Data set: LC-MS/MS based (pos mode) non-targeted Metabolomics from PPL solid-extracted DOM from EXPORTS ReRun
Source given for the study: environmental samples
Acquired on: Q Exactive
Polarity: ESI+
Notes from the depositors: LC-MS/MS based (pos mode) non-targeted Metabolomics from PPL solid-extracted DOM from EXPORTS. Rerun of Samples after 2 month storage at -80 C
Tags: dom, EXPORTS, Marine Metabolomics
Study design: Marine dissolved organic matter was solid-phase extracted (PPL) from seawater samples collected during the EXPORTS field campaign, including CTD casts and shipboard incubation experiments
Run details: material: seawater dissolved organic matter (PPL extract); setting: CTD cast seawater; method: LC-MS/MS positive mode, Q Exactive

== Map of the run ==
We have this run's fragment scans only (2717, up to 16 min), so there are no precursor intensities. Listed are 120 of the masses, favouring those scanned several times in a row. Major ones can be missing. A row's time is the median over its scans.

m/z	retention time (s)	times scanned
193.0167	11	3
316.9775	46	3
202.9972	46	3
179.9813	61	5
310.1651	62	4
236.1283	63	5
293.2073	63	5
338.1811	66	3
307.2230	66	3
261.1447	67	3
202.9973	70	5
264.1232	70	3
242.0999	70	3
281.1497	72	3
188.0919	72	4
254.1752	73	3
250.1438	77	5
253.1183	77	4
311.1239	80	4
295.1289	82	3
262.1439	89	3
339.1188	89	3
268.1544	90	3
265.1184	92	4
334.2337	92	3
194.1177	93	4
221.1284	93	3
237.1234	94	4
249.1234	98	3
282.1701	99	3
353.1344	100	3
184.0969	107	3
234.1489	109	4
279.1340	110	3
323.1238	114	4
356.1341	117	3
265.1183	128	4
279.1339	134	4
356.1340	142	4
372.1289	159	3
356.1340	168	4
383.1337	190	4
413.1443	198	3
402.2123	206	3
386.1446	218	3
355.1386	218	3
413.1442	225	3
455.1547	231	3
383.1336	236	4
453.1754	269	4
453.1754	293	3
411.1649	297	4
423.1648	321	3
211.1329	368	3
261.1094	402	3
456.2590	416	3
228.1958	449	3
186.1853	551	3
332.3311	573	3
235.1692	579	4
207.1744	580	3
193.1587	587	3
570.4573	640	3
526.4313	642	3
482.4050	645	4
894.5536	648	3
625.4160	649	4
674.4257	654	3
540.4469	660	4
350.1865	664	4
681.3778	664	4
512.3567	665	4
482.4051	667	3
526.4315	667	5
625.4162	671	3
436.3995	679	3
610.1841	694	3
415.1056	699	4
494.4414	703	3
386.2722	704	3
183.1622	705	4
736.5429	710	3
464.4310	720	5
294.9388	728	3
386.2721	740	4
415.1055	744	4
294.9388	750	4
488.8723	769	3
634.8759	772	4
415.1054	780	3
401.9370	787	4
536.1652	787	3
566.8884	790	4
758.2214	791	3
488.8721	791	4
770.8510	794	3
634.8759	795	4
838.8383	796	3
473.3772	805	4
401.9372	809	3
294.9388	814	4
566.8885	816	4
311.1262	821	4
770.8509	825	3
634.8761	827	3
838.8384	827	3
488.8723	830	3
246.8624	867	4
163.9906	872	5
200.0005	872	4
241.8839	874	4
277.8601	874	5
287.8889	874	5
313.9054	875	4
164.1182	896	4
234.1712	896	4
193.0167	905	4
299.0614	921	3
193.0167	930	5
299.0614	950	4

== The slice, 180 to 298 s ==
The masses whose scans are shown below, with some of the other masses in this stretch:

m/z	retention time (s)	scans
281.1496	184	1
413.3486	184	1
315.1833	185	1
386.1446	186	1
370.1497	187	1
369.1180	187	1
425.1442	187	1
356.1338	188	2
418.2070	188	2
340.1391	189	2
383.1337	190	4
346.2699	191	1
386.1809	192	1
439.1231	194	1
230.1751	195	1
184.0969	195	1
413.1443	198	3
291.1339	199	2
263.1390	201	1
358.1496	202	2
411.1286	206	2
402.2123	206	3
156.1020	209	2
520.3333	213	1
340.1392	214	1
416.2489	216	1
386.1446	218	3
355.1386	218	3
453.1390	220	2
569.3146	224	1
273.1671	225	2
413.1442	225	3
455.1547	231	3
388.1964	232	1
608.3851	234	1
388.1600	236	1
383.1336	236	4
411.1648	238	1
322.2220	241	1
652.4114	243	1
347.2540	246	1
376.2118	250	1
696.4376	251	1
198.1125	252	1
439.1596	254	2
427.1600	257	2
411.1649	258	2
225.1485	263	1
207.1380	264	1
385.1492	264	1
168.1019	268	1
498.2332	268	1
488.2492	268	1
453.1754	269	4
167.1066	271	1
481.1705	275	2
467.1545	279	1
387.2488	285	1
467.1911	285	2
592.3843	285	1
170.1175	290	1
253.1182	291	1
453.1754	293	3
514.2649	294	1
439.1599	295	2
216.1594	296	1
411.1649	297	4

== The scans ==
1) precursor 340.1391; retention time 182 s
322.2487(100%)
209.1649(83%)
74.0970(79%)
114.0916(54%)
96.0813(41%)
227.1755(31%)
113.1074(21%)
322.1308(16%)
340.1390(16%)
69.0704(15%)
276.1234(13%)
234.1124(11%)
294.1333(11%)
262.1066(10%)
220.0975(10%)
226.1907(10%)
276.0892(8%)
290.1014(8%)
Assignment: Tentative composition C16H22NO7+.

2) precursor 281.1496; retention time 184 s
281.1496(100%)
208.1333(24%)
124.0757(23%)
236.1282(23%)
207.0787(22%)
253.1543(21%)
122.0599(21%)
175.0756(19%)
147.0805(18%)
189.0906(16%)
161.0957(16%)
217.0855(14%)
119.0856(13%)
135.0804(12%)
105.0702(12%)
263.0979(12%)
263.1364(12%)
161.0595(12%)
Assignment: Tentative composition C14H21N2O4+.
Peak formulas, by exact mass:
105.0702 C8H9+
119.0856 C9H11+
122.0599 C7H8NO+
124.0757 C7H10NO+
135.0804 C9H11O+
147.0805 C10H11O+
161.0595 C10H9O2+
161.0957 C11H13O+
175.0756 C11H11O2+
189.0906 C12H13O2+
208.1333 C12H18NO2+
236.1282 C13H18NO3+
281.1496 precursor

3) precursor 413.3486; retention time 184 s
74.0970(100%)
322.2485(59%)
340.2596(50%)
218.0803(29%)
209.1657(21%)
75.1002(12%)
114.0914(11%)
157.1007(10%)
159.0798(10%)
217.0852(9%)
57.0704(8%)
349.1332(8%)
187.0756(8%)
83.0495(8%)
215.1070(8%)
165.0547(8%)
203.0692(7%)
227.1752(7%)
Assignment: Fragments with one fitting formula: 114.0914 C6H12NO+, 83.0495 C5H7O+, 74.0970 C4H12N+, 57.0704 C4H9+. No formula scored well. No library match.

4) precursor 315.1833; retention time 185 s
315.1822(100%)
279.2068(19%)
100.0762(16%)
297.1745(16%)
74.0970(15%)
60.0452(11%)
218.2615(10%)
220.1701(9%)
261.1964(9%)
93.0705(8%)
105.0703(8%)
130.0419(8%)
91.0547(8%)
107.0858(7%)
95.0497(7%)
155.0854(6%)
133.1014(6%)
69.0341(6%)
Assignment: Mass differences fit H2O to 297.1745, HCl to 279.2068. Fragments with one fitting formula: 133.1014 C10H13+, 107.0858 C8H11+, 105.0703 C8H9+, 100.0762 C5H10NO+, 95.0497 C6H7O+, 93.0705 C7H9+, 91.0547 C7H7+, 74.0970 C4H12N+, 69.0341 C4H5O+. Commonly read as 91.0547 (benzyl or tropylium), though other structures fit. Formula candidates: C16H28ClN2O2+, score 0.17. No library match.

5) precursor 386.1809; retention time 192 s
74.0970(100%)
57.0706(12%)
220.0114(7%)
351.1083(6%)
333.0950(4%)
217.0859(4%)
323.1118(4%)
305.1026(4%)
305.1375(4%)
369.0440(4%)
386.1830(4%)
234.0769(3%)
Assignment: Tentative composition C18H28NO8+.
Peak formulas, by exact mass:
57.0706 C4H9+
74.0970 C4H12N+
386.1830 precursor

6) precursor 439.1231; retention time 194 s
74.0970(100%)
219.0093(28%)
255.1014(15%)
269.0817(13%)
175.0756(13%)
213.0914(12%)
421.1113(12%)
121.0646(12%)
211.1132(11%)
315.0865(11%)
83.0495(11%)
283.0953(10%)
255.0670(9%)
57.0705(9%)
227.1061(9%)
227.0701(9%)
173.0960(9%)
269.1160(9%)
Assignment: Tentative composition C20H23O11+.
Peak formulas, by exact mass:
57.0705 C4H9+
83.0495 C5H7O+
121.0646 C8H9O+
173.0960 C12H13O+
175.0756 C11H11O2+
211.1132 C15H15O+
213.0914 C14H13O2+
227.0701 C14H11O3+
255.1014 C16H15O3+
269.0817 C16H13O4+
315.0865 C17H15O6+

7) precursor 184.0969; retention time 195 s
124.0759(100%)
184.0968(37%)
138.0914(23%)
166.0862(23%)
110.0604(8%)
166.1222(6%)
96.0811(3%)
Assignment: Ion formula C9H14NO3+; adduct and structure open.
Peak formulas, by exact mass:
110.0604 C6H8NO+
124.0759 C7H10NO+
138.0914 C8H12NO+
166.0862 C9H12NO2+
184.0968 precursor

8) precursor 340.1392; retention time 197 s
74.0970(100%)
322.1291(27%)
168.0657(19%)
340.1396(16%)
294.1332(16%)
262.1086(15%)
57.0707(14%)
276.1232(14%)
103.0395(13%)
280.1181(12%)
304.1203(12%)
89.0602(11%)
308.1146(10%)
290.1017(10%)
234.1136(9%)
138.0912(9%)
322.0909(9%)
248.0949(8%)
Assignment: Ion C16H22NO7+, likely [M+H]+ of C16H21NO7; structure open.
Peak formulas, by exact mass:
57.0707 C4H9+
74.0970 C4H12N+
89.0602 C4H9O2+
103.0395 C4H7O3+
138.0912 C8H12NO+
168.0657 C8H10NO3+
234.1136 C13H16NO3+
262.1086 C14H16NO4+
276.1232 C15H18NO4+
280.1181 C14H18NO5+
308.1146 C15H18NO6+
322.1291 C16H20NO6+
340.1396 precursor

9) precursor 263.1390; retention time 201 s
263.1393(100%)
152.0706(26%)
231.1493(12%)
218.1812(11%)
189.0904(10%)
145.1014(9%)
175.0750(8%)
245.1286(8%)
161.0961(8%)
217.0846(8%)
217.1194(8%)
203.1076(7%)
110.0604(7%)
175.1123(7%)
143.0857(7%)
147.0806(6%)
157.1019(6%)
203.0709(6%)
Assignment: Ion C14H19N2O3+, likely [M+H]+ of C14H18N2O3; structure open. A better scan would help confirm this.
Peak formulas, by exact mass:
110.0604 C6H8NO+
143.0857 C11H11+
145.1014 C11H13+
147.0806 C10H11O+
152.0706 C8H10NO2+
157.1019 C12H13+
161.0961 C11H13O+
175.0750 C11H11O2+
175.1123 C12H15O+
203.0709 C12H11O3+
203.1076 C13H15O2+
245.1286 C14H17N2O2+
263.1393 precursor
Candidates for C14H18N2O3 [M+H]+, with the chance of each:
Methohexital, C=CCC1(C(C)C#CCC)C(=O)NC(=O)N(C)C1=O (0.20)
Reposal, CCC1(C2=CC3CCC(C2)C3)C(=O)NC(=O)NC1=O (0.05)
something else (0.75)

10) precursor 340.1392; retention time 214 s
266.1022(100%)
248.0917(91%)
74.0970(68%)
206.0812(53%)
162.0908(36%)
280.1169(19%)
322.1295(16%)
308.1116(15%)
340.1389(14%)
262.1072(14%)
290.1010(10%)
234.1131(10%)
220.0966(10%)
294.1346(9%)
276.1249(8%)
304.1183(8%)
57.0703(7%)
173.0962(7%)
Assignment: Ion C16H22NO7+, likely [M+H]+ of C16H21NO7; structure open.
Peak formulas, by exact mass:
57.0703 C4H9+
74.0970 C4H12N+
173.0962 C12H13O+
206.0812 C11H12NO3+
220.0966 C12H14NO3+
234.1131 C13H16NO3+
248.0917 C13H14NO4+
262.1072 C14H16NO4+
266.1022 C13H16NO5+
294.1346 C15H20NO5+
304.1183 C16H18NO5+
322.1295 C16H20NO6+
340.1389 precursor

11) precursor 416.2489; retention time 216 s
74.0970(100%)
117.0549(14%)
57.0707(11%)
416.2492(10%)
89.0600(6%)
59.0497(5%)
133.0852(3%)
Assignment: Tentative composition C17H38NO10+. Another ion of the same compound would help confirm this.
Peak formulas, by exact mass:
57.0707 C4H9+
59.0497 C3H7O+
89.0600 C4H9O2+
117.0549 C5H9O3+
416.2492 precursor

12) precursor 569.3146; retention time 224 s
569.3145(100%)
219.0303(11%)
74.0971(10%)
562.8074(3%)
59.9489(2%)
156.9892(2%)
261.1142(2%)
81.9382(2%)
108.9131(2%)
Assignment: Ion formula C24H50NaO13+; adduct and structure open. Another ion of the same compound would help confirm this.

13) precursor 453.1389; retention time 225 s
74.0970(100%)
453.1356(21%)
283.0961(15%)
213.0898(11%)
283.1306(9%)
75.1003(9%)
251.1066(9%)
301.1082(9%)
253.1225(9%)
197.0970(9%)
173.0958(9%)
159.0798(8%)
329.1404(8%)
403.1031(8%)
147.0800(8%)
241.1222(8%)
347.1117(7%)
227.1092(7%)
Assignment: Fragments with one fitting formula: 74.0970 C4H12N+. No formula scored well. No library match.

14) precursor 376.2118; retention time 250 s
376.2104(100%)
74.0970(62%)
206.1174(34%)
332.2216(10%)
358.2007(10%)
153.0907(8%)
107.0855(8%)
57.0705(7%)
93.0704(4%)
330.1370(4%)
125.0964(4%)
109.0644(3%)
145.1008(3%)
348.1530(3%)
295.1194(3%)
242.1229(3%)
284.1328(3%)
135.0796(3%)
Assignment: Fragments with one fitting formula: 125.0964 C8H13O+, 107.0855 C8H11+, 93.0704 C7H9+, 74.0970 C4H12N+, 57.0705 C4H9+. No formula scored well. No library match.

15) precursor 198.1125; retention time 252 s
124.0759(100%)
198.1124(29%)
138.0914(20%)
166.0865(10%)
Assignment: Ion C10H16NO3+, likely [M+H]+ of C10H15NO3; structure open.
Peak formulas, by exact mass:
124.0759 C7H10NO+
138.0914 C8H12NO+
166.0865 C9H12NO2+
198.1124 precursor

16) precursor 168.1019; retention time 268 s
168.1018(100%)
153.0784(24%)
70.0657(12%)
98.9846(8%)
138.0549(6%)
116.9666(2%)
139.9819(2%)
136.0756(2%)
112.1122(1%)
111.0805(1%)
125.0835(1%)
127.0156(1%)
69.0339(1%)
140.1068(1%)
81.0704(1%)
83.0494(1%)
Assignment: Ion formula C9H14NO2+; adduct and structure open.
Peak formulas, by exact mass:
70.0657 C4H8N+
111.0805 C7H11O+
112.1122 C7H14N+
136.0756 C8H10NO+
138.0549 C7H8NO2+
153.0784 C8H11NO2+•
168.1018 precursor

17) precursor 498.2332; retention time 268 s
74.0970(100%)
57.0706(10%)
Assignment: Tentative composition C24H36NO10+.
Peak formulas, by exact mass:
57.0706 C4H9+
74.0970 C4H12N+
Candidates for C24H32O10 [M+NH4]+, with the chance of each:
Acevaltrate, CC(=O)OCC1=COC(OC(=O)CC(C)C)C2C1=CC(OC(=O)CC(C)(C)OC(C)=O)C21CO1 (0.20)
something else (0.80)

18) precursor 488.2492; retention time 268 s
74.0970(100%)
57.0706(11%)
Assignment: Fragments with one fitting formula: 74.0970 C4H12N+. Formula candidates: C23H38NO10+, score 0.35. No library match.

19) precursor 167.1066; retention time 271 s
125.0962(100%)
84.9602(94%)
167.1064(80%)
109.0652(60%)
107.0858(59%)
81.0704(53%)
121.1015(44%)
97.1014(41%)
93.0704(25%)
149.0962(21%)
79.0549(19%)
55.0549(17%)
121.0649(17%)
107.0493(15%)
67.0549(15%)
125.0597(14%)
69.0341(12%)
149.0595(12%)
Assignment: Ion formula C10H15O2+; adduct and structure open.
Peak formulas, by exact mass:
55.0549 C4H7+
67.0549 C5H7+
69.0341 C4H5O+
79.0549 C6H7+
81.0704 C6H9+
93.0704 C7H9+
97.1014 C7H13+
107.0493 C7H7O+
107.0858 C8H11+
109.0652 C7H9O+
121.0649 C8H9O+
121.1015 C9H13+
125.0597 C7H9O2+
125.0962 C8H13O+
149.0962 C10H13O+
167.1064 precursor

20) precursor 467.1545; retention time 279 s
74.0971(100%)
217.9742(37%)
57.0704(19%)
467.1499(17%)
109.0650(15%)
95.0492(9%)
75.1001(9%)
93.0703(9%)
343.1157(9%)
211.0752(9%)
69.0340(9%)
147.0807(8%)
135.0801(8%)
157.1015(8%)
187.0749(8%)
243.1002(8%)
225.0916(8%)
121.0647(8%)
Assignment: Fragments with one fitting formula: 157.1015 C12H13+, 121.0647 C8H9O+, 109.0650 C7H9O+, 95.0492 C6H7O+, 93.0703 C7H9+, 74.0971 C4H12N+, 69.0340 C4H5O+, 57.0704 C4H9+. No formula scored well. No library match.

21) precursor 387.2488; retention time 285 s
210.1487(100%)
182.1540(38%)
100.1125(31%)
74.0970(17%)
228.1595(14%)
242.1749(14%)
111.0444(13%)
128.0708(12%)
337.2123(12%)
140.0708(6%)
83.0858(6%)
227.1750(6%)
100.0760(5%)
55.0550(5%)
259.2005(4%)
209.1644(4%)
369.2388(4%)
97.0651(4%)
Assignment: Ion C19H35N2O6+, likely [M+H]+ of C19H34N2O6; structure open.
Peak formulas, by exact mass:
55.0550 C4H7+
74.0970 C4H12N+
83.0858 C6H11+
100.0760 C5H10NO+
100.1125 C6H14N+
111.0444 C6H7O2+
128.0708 C6H10NO2+
140.0708 C7H10NO2+
182.1540 C11H20NO+
210.1487 C12H20NO2+
228.1595 C12H22NO3+
242.1749 C13H24NO3+
337.2123 C18H29N2O4+

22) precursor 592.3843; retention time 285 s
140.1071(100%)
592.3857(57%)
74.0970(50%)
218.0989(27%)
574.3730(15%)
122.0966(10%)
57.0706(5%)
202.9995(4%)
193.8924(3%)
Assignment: Ion formula C33H54NO8+; adduct and structure open.
Peak formulas, by exact mass:
57.0706 C4H9+
74.0970 C4H12N+
122.0966 C8H12N+
140.1071 C8H14NO+
592.3857 precursor

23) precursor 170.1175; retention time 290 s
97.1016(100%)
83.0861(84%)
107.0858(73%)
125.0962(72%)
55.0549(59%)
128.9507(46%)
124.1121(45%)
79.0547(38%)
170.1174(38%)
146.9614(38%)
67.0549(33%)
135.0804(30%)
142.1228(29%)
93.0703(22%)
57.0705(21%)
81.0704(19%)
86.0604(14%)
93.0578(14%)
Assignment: Ion formula C9H16NO2+; adduct and structure open. Possibly formed in the source.
Peak formulas, by exact mass:
55.0549 C4H7+
57.0705 C4H9+
67.0549 C5H7+
79.0547 C6H7+
81.0704 C6H9+
83.0861 C6H11+
86.0604 C4H8NO+
93.0578 C6H7N+•
93.0703 C7H9+
97.1016 C7H13+
107.0858 C8H11+
124.1121 C8H14N+
125.0962 C8H13O+
135.0804 C9H11O+
142.1228 C8H16NO+
170.1174 precursor

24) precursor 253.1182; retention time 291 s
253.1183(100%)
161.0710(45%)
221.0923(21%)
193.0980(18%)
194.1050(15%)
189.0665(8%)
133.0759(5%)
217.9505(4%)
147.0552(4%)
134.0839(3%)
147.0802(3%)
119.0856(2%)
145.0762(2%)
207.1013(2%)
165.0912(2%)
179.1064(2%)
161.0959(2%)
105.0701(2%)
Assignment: Ion C12H17N2O4+, likely [M+H]+ of C12H16N2O4; structure open.
Peak formulas, by exact mass:
119.0856 C9H11+
133.0759 C8H9N2+
145.0762 C9H9N2+
147.0552 C8H7N2O+
147.0802 C10H11O+
161.0710 C9H9N2O+
165.0912 C10H13O2+
189.0665 C10H9N2O2+
193.0980 C10H13N2O2+
194.1050 C10H14N2O2+•
221.0923 C11H13N2O3+
253.1183 precursor
Candidates for C12H16N2O4 [M+H]+, with the chance of each:
methyl 3-[5-(3-methoxy-3-oxopropyl)pyrazin-2-yl]propanoate, COC(=O)CCc1cnc(CCC(=O)OC)cn1 (0.11)
something else (0.89)

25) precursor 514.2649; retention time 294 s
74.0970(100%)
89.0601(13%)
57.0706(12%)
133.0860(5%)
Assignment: Formula candidates: C25H40NO10+, score 0.63. If C25H40NO10+: peaks explained: 133.0860 C6H13O3+, 89.0601 C4H9O2+, 57.0706 C4H9+. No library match.

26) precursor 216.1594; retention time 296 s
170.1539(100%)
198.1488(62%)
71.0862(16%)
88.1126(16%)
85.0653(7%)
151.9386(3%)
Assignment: Ion C11H22NO3+, likely [M+H]+ of C11H21NO3; structure open. Likely class: Fatty Acyls.
Peak formulas, by exact mass:
71.0862 C5H11+
85.0653 C5H9O+
88.1126 C5H14N+
170.1539 C10H20NO+
198.1488 C11H20NO2+
Candidates for C11H21NO3 [M+H]+, with the chance of each:
6-oxo-6-(pentylamino)hexanoic acid, CCCCCNC(=O)CCCCC(=O)O (0.39)
6-(3-methylbutylamino)-6-oxohexanoic acid, CC(C)CCNC(=O)CCCCC(=O)O (0.19)
6-(2-methylbutylamino)-6-oxohexanoic acid, CCC(C)CNC(=O)CCCCC(=O)O (0.09)
something else (0.33)

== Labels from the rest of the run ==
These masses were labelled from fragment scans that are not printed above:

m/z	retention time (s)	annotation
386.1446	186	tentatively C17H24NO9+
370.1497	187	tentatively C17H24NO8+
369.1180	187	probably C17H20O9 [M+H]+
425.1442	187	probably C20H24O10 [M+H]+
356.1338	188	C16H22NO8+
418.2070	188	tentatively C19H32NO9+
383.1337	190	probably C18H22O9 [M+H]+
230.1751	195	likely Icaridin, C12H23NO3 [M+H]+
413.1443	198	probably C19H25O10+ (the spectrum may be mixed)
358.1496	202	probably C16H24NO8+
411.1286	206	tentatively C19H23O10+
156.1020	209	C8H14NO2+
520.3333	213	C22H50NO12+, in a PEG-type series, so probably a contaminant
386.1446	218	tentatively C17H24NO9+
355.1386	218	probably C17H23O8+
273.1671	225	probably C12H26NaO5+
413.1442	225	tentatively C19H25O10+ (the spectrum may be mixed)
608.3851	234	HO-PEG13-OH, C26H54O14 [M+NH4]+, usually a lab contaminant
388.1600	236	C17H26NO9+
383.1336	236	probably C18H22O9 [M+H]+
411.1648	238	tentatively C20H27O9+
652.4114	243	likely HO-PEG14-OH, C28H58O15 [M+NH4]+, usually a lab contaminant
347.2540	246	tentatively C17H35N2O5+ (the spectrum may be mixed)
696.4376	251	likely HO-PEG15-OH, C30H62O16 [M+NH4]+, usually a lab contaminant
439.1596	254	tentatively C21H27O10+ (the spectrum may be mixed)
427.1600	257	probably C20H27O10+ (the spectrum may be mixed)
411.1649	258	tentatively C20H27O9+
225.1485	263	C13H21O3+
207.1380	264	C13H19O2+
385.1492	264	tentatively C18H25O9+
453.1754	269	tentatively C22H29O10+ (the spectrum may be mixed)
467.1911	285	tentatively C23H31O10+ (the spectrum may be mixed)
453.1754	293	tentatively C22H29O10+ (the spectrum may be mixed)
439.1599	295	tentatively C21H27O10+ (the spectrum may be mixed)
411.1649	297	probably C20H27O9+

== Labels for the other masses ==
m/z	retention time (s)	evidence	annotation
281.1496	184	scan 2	tentatively C14H21N2O4+
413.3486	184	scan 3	no label
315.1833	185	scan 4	no label
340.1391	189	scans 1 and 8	probably C16H21NO7 [M+H]+
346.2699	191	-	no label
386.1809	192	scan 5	tentatively C18H28NO8+
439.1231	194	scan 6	tentatively C20H23O11+
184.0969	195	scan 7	C9H14NO3+
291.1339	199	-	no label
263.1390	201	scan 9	probably C14H18N2O3 [M+H]+
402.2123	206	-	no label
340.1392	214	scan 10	probably C16H21NO7 [M+H]+
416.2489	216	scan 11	tentatively C17H38NO10+
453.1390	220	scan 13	no label
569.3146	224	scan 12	probably C24H50NaO13+
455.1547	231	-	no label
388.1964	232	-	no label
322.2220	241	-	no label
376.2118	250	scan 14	no label
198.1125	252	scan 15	probably C10H15NO3 [M+H]+
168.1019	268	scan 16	C9H14NO2+
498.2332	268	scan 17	tentatively C24H36NO10+
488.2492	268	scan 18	no label
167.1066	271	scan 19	C10H15O2+
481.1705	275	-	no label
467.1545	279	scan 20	no label
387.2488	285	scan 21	probably C19H34N2O6 [M+H]+
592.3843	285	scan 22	C33H54NO8+
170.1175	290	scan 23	C9H16NO2+
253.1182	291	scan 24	probably C12H16N2O4 [M+H]+
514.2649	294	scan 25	no label
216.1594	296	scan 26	probably C11H21NO3 [M+H]+